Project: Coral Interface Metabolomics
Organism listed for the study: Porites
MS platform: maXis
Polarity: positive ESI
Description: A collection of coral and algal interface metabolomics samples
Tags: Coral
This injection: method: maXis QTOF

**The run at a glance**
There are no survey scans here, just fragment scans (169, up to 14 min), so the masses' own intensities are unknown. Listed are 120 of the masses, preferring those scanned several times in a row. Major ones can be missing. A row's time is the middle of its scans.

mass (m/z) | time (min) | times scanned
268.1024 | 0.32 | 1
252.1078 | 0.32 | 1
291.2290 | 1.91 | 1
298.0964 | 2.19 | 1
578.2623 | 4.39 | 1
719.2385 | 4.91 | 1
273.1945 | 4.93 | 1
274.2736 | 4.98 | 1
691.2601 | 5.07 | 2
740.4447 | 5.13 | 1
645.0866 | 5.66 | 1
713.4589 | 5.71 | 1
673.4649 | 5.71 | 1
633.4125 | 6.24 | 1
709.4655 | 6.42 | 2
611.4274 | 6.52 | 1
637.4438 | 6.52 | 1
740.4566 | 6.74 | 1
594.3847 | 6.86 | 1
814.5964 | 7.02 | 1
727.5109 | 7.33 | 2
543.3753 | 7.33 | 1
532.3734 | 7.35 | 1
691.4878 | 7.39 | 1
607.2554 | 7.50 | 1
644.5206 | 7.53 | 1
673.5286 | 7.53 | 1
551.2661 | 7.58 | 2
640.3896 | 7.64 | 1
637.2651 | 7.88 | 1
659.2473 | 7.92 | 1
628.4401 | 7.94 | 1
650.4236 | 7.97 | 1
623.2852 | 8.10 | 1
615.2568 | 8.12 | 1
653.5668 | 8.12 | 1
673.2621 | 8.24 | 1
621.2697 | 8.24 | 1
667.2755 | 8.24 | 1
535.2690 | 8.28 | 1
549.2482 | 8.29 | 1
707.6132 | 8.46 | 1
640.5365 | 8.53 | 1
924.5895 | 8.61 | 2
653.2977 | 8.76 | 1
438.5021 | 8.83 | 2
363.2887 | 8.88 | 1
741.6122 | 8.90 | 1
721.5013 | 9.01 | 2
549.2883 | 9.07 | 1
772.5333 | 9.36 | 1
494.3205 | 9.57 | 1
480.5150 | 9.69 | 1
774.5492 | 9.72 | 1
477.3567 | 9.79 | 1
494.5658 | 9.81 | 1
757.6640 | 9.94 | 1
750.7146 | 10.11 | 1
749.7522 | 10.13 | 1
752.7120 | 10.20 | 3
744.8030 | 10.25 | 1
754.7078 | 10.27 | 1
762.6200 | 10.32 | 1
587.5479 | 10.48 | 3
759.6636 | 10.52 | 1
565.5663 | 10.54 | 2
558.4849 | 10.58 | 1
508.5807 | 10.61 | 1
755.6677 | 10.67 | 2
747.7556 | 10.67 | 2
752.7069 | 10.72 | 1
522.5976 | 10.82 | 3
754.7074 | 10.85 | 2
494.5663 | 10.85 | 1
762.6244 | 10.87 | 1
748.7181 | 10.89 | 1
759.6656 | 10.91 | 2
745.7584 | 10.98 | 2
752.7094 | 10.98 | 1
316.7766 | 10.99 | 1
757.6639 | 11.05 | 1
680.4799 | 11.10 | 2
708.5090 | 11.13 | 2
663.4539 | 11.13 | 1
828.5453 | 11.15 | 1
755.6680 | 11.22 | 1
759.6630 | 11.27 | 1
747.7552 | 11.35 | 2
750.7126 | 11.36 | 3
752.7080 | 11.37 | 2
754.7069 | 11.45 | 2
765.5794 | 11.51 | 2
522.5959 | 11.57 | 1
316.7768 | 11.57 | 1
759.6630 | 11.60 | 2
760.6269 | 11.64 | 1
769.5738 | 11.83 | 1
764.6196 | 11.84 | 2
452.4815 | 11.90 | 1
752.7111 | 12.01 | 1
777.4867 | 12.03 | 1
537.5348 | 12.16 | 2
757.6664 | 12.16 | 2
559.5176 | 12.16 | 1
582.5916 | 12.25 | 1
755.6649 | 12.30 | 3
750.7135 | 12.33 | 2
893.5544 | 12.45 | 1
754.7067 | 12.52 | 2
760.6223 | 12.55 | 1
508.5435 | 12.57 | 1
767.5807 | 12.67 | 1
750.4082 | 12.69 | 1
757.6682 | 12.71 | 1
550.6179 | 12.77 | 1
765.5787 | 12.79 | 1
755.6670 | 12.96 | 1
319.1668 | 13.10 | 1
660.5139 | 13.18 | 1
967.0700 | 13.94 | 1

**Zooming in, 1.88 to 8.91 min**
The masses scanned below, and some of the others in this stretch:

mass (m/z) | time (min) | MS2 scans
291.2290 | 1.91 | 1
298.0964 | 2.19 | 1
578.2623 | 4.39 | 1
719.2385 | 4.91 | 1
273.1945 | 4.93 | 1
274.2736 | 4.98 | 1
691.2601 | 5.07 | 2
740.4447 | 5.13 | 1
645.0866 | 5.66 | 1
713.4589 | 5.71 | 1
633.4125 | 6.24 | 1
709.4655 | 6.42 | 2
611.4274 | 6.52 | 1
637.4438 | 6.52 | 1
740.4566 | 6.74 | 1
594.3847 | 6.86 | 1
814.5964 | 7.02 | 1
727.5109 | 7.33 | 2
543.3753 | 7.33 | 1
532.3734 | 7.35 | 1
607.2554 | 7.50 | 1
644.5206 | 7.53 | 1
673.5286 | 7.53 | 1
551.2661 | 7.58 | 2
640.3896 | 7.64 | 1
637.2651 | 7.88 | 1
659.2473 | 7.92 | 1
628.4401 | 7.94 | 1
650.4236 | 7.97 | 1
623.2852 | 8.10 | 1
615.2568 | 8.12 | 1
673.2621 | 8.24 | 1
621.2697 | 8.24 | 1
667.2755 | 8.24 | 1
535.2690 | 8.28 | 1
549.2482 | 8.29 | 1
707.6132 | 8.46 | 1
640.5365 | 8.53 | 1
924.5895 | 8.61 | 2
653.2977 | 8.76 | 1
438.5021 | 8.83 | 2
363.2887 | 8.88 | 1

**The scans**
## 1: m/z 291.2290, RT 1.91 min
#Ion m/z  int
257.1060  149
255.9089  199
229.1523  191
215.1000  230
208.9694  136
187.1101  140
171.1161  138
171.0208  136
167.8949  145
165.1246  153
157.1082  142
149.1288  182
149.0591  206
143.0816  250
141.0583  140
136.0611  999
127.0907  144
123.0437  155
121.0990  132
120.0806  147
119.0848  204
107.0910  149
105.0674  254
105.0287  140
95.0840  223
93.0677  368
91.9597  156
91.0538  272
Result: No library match. No confident formula. Small ions: 91.0538 C7H7+. Possible markers: 91.0538 (benzyl or tropylium).

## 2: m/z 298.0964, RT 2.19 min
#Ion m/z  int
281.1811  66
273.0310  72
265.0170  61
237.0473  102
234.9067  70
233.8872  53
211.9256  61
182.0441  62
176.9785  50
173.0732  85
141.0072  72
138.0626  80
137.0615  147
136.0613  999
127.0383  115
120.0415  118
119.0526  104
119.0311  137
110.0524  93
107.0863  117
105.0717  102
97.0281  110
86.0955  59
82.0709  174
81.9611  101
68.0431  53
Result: C11H16N5O3S+; most likely C11H15N5O3S as [M+H]+. No structure assigned. Confidence 0.90.
Peak assignments:
86.0955: C5H12N+
97.0281: C5H5O2+
107.0863: C8H11+
119.0526: C5H11OS+
127.0383: C6H7O3+
136.0613: C5H6N5+

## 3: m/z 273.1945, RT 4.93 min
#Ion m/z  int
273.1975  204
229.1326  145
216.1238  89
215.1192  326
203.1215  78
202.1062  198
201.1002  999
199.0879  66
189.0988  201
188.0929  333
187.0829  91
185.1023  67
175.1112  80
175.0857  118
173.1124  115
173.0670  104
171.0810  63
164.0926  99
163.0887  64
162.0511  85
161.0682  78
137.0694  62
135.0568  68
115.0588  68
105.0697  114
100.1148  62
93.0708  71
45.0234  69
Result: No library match. No confident formula. Small ions: 105.0697 C8H9+.

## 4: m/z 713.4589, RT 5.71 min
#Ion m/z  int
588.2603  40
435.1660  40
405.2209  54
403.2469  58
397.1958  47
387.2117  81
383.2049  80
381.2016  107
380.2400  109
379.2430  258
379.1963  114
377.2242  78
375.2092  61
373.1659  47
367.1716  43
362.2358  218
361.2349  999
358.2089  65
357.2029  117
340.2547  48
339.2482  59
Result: Best ion formula, uncertain: C40H66NaO9+. Confidence 0.60.
Peak assignments:
357.2029: C20H30NaO4+
361.2349: C20H34NaO4+
367.1716: C17H28NaO7+
373.1659: C21H25O6+
379.1963: C17H31O9+
379.2430: C29H31+
387.2117: C30H27+

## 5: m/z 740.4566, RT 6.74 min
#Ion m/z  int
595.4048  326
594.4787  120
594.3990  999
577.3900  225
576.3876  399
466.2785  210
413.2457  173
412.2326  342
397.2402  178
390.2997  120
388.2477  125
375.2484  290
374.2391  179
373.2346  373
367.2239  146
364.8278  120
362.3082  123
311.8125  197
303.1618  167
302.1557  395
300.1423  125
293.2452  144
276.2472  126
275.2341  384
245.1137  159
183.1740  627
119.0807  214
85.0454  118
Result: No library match. No confident formula. Neutral losses: C6H10O4 to 594.3990. Small ions: 119.0807 C4H11N2O2+.

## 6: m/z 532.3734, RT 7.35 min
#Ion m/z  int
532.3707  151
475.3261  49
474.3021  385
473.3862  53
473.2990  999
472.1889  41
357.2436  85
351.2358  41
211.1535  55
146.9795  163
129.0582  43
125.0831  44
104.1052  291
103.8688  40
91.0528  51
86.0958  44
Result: Tentatively the lipid LPC O-18:0 (C26H56NO6P, [M+Na]+). Confidence 0.58.
Peak assignments:
86.0958: C5H12N+
473.2990: C23H47NaO6P+ loss of C3H9N
532.3707: C26H56NNaO6P+ precursor

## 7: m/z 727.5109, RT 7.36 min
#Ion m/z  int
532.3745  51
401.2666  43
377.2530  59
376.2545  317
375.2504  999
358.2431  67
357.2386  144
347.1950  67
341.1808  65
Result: Best ion formula, uncertain: C40H67N6O6+. Confidence 0.60.
Peak assignments:
341.1808: C15H25N4O5+
532.3745: C30H50N3O5+

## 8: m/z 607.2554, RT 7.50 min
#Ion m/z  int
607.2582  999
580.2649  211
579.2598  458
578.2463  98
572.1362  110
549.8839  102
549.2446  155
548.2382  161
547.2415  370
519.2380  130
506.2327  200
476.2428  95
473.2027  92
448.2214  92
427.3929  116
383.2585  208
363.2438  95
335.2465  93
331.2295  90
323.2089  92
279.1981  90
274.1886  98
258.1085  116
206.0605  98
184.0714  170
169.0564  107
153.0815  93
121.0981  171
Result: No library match. No confident formula. Neutral losses: CO to 579.2598.

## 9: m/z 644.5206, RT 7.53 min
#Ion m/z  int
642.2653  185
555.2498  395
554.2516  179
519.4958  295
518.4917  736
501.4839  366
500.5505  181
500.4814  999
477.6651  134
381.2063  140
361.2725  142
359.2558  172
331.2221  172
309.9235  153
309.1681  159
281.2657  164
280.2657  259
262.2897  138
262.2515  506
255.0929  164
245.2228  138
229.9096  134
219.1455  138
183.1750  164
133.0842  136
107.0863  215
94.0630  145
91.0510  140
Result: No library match. No confident formula. Small ions: 107.0863 C8H11+.

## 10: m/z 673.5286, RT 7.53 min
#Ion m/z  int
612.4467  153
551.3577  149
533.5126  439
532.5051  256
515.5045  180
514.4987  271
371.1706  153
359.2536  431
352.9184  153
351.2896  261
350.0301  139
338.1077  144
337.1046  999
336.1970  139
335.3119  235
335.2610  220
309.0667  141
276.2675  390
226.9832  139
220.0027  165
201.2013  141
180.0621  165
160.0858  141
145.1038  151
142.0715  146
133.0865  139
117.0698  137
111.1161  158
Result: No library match. No confident formula. Small ions: 133.0865 C6H13O3+, 117.0698 C9H9+, 111.1161 C8H15+.

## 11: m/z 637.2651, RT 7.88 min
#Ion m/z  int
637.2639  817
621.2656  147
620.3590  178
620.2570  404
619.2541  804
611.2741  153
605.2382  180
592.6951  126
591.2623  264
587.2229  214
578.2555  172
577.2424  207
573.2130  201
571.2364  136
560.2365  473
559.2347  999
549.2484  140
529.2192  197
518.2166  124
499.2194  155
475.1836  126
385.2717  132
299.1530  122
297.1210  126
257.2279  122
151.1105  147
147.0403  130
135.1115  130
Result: Best ion formula, uncertain: C36H37N4O7+. Confidence 0.79. Class: Tetrapyrroles and derivatives.
Peak assignments:
147.0403: C4H7N2O4+
151.1105: C8H13N3+•
297.1210: C14H19NO6+•
299.1530: C21H19N2+
499.2194: C25H31N4O7+
518.2166: C30H32NO7+
529.2192: C30H31N3O6+•
549.2484: C33H33N4O4+ loss of C3H4O3
559.2347: C34H31N4O4+ loss of C2H6O3
571.2364: C35H31N4O4+
573.2130: C34H29N4O5+
577.2424: C34H33N4O5+ loss of C2H4O2
591.2623: C35H35N4O5+ loss of CH2O2
605.2382: C35H33N4O6+ loss of CH4O
619.2541: C36H35N4O6+ loss of H2O
637.2639: C36H37N4O7+ precursor

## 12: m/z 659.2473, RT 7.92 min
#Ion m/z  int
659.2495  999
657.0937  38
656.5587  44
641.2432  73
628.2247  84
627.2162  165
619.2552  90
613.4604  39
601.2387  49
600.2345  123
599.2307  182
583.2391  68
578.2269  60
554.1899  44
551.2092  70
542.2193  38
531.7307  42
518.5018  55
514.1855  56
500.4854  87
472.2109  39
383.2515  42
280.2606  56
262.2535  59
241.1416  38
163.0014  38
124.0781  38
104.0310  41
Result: Best ion formula, uncertain: C36H36N4NaO7+. Another ion of the same compound would help confirm this.

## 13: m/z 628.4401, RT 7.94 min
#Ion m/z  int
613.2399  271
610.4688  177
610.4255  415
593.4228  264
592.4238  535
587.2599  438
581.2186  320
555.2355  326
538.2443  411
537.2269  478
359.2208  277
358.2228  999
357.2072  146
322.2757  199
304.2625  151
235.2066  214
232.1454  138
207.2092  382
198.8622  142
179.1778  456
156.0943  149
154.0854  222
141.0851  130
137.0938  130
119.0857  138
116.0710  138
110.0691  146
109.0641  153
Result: Best ion formula, uncertain: C34H62NO9+.

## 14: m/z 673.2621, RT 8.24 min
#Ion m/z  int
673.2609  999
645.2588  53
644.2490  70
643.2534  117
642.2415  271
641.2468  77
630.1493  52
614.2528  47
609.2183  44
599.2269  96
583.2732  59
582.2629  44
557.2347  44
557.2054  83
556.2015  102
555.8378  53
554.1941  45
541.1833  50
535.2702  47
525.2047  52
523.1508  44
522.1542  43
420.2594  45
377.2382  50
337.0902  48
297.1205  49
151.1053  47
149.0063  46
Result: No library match. Candidate ion formulas, none certain: C40H35F2N4O4+, score 0.18; C37H36F3N4O5+, score 0.18. Neutral losses: CH2O to 643.2534.

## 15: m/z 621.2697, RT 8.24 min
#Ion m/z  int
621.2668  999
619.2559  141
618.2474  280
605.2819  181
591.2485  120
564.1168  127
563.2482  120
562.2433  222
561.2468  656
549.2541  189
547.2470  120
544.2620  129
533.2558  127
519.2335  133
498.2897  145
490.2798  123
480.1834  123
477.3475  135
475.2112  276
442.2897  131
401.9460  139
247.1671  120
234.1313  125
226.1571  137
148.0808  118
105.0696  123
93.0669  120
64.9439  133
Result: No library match. No confident formula. Neutral losses: C6H10O4 to 475.2112. Small ions: 105.0696 C8H9+.

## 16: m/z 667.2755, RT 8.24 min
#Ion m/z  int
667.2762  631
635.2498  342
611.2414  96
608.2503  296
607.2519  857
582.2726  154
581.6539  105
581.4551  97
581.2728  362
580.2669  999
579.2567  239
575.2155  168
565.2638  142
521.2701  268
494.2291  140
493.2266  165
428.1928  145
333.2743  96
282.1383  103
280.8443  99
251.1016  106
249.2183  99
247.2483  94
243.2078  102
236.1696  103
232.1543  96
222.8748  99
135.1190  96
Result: C37H39N4O8+; most likely C37H38N4O8 as [M+H]+. No structure assigned. A better scan would help confirm this. Confidence 0.76.
Peak assignments:
232.1543: C11H22NO4+
243.2078: C13H27N2O2+
251.1016: C12H15N2O4+
428.1928: C23H28N2O6+•
493.2266: C35H29N2O+
494.2291: C27H32N3O6+
582.2726: C35H38N2O6+•
607.2519: C35H35N4O6+ loss of C2H4O2
608.2503: C36H36N2O7+•
611.2414: C35H35N2O8+ loss of C2H4N2
635.2498: C36H35N4O7+ loss of CH4O
667.2762: C37H39N4O8+ precursor

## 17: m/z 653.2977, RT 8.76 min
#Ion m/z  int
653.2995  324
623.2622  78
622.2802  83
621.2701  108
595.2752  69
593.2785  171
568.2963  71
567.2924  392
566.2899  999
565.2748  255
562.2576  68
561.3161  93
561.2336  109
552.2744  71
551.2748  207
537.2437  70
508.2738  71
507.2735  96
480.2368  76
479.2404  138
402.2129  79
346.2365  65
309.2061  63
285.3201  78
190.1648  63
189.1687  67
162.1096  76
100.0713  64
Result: C37H41N4O7+; most likely C37H40N4O7 as [M+H]+. No structure assigned. Confidence 0.85. Class: Tetrapyrroles and derivatives. A better scan would help confirm this.
Possible structures for C37H40N4O7 [M+H]+ (probability):
C=Cc1c(C)c2cc3nc(c4c5nc(cc6[nH]c(cc1[nH]2)c(C)c6CC)C(C)=C5C(=O)OC4(OC)C(=O)OC)C(CCC(=O)OC)C3C: 12%
C=Cc1c(C)c2cc3nc(c(C(=O)C(=O)OC)c4nc(cc5[nH]c(cc1[nH]2)c(C)c5CC)C(C)=C4C(=O)OC)C(CCC(=O)OC)C3C (in silico): 4%
not listed: 84%
Peak assignments:
480.2368: C28H34NO6+
508.2738: C36H34N3+
552.2744: C35H38NO5+
561.2336: C30H33N4O7+ loss of C7H8
566.2899: C36H40NO5+ loss of CHN3O2
593.2785: C35H37N4O5+ loss of C2H4O2
621.2701: C36H37N4O6+ loss of CH4O
653.2995: C37H41N4O7+ precursor

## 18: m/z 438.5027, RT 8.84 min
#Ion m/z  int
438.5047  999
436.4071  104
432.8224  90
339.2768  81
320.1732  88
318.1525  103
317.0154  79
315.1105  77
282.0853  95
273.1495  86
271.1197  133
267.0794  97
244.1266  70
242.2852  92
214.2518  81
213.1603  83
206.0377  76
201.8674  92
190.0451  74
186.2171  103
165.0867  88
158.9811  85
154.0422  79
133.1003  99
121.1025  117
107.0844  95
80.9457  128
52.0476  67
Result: Best ion formula, uncertain: C30H64N+.

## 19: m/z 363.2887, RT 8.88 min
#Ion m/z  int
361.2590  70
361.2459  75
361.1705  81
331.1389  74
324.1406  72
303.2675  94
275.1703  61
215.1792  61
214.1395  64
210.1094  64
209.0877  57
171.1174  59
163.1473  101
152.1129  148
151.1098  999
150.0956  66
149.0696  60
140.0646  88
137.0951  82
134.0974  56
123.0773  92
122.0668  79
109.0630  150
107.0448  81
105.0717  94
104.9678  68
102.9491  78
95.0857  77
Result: Best ion formula, uncertain: C23H39O3+. Much of the strong signal is not assigned to this ion.

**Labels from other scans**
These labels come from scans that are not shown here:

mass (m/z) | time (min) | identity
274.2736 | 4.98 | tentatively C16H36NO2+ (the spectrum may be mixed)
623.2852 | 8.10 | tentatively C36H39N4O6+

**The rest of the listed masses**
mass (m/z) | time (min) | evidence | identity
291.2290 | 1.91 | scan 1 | not assigned
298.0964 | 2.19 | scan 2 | probably C11H15N5O3S [M+H]+
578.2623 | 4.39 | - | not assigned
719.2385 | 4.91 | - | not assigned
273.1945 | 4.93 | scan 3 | not assigned
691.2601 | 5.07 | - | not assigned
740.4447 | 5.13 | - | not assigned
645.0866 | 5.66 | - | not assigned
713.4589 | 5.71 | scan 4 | tentatively C40H66NaO9+
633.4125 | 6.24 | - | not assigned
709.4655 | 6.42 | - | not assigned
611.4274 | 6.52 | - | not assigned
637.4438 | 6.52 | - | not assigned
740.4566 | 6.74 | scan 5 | not assigned
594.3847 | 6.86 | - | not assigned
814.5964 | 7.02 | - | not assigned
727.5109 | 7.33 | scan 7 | tentatively C40H67N6O6+
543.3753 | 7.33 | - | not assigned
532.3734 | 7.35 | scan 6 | tentatively LPC O-18:0, C26H56NO6P [M+Na]+
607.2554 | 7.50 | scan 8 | not assigned
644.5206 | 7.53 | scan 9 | not assigned
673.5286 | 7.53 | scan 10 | not assigned
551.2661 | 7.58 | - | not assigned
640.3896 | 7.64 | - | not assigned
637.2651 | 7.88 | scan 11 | tentatively C36H37N4O7+
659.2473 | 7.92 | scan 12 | tentatively C36H36N4NaO7+
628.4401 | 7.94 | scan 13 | tentatively C34H62NO9+
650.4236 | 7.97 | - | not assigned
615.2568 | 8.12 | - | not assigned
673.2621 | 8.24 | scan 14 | not assigned
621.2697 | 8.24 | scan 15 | not assigned
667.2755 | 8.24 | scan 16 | probably C37H38N4O8 [M+H]+
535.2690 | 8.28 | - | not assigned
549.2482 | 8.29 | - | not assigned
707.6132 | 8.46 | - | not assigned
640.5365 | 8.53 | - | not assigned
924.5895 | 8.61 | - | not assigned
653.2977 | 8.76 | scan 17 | probably C37H40N4O7 [M+H]+
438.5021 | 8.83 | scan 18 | tentatively C30H64N+
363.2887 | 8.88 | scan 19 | tentatively C23H39O3+ (the spectrum may be mixed)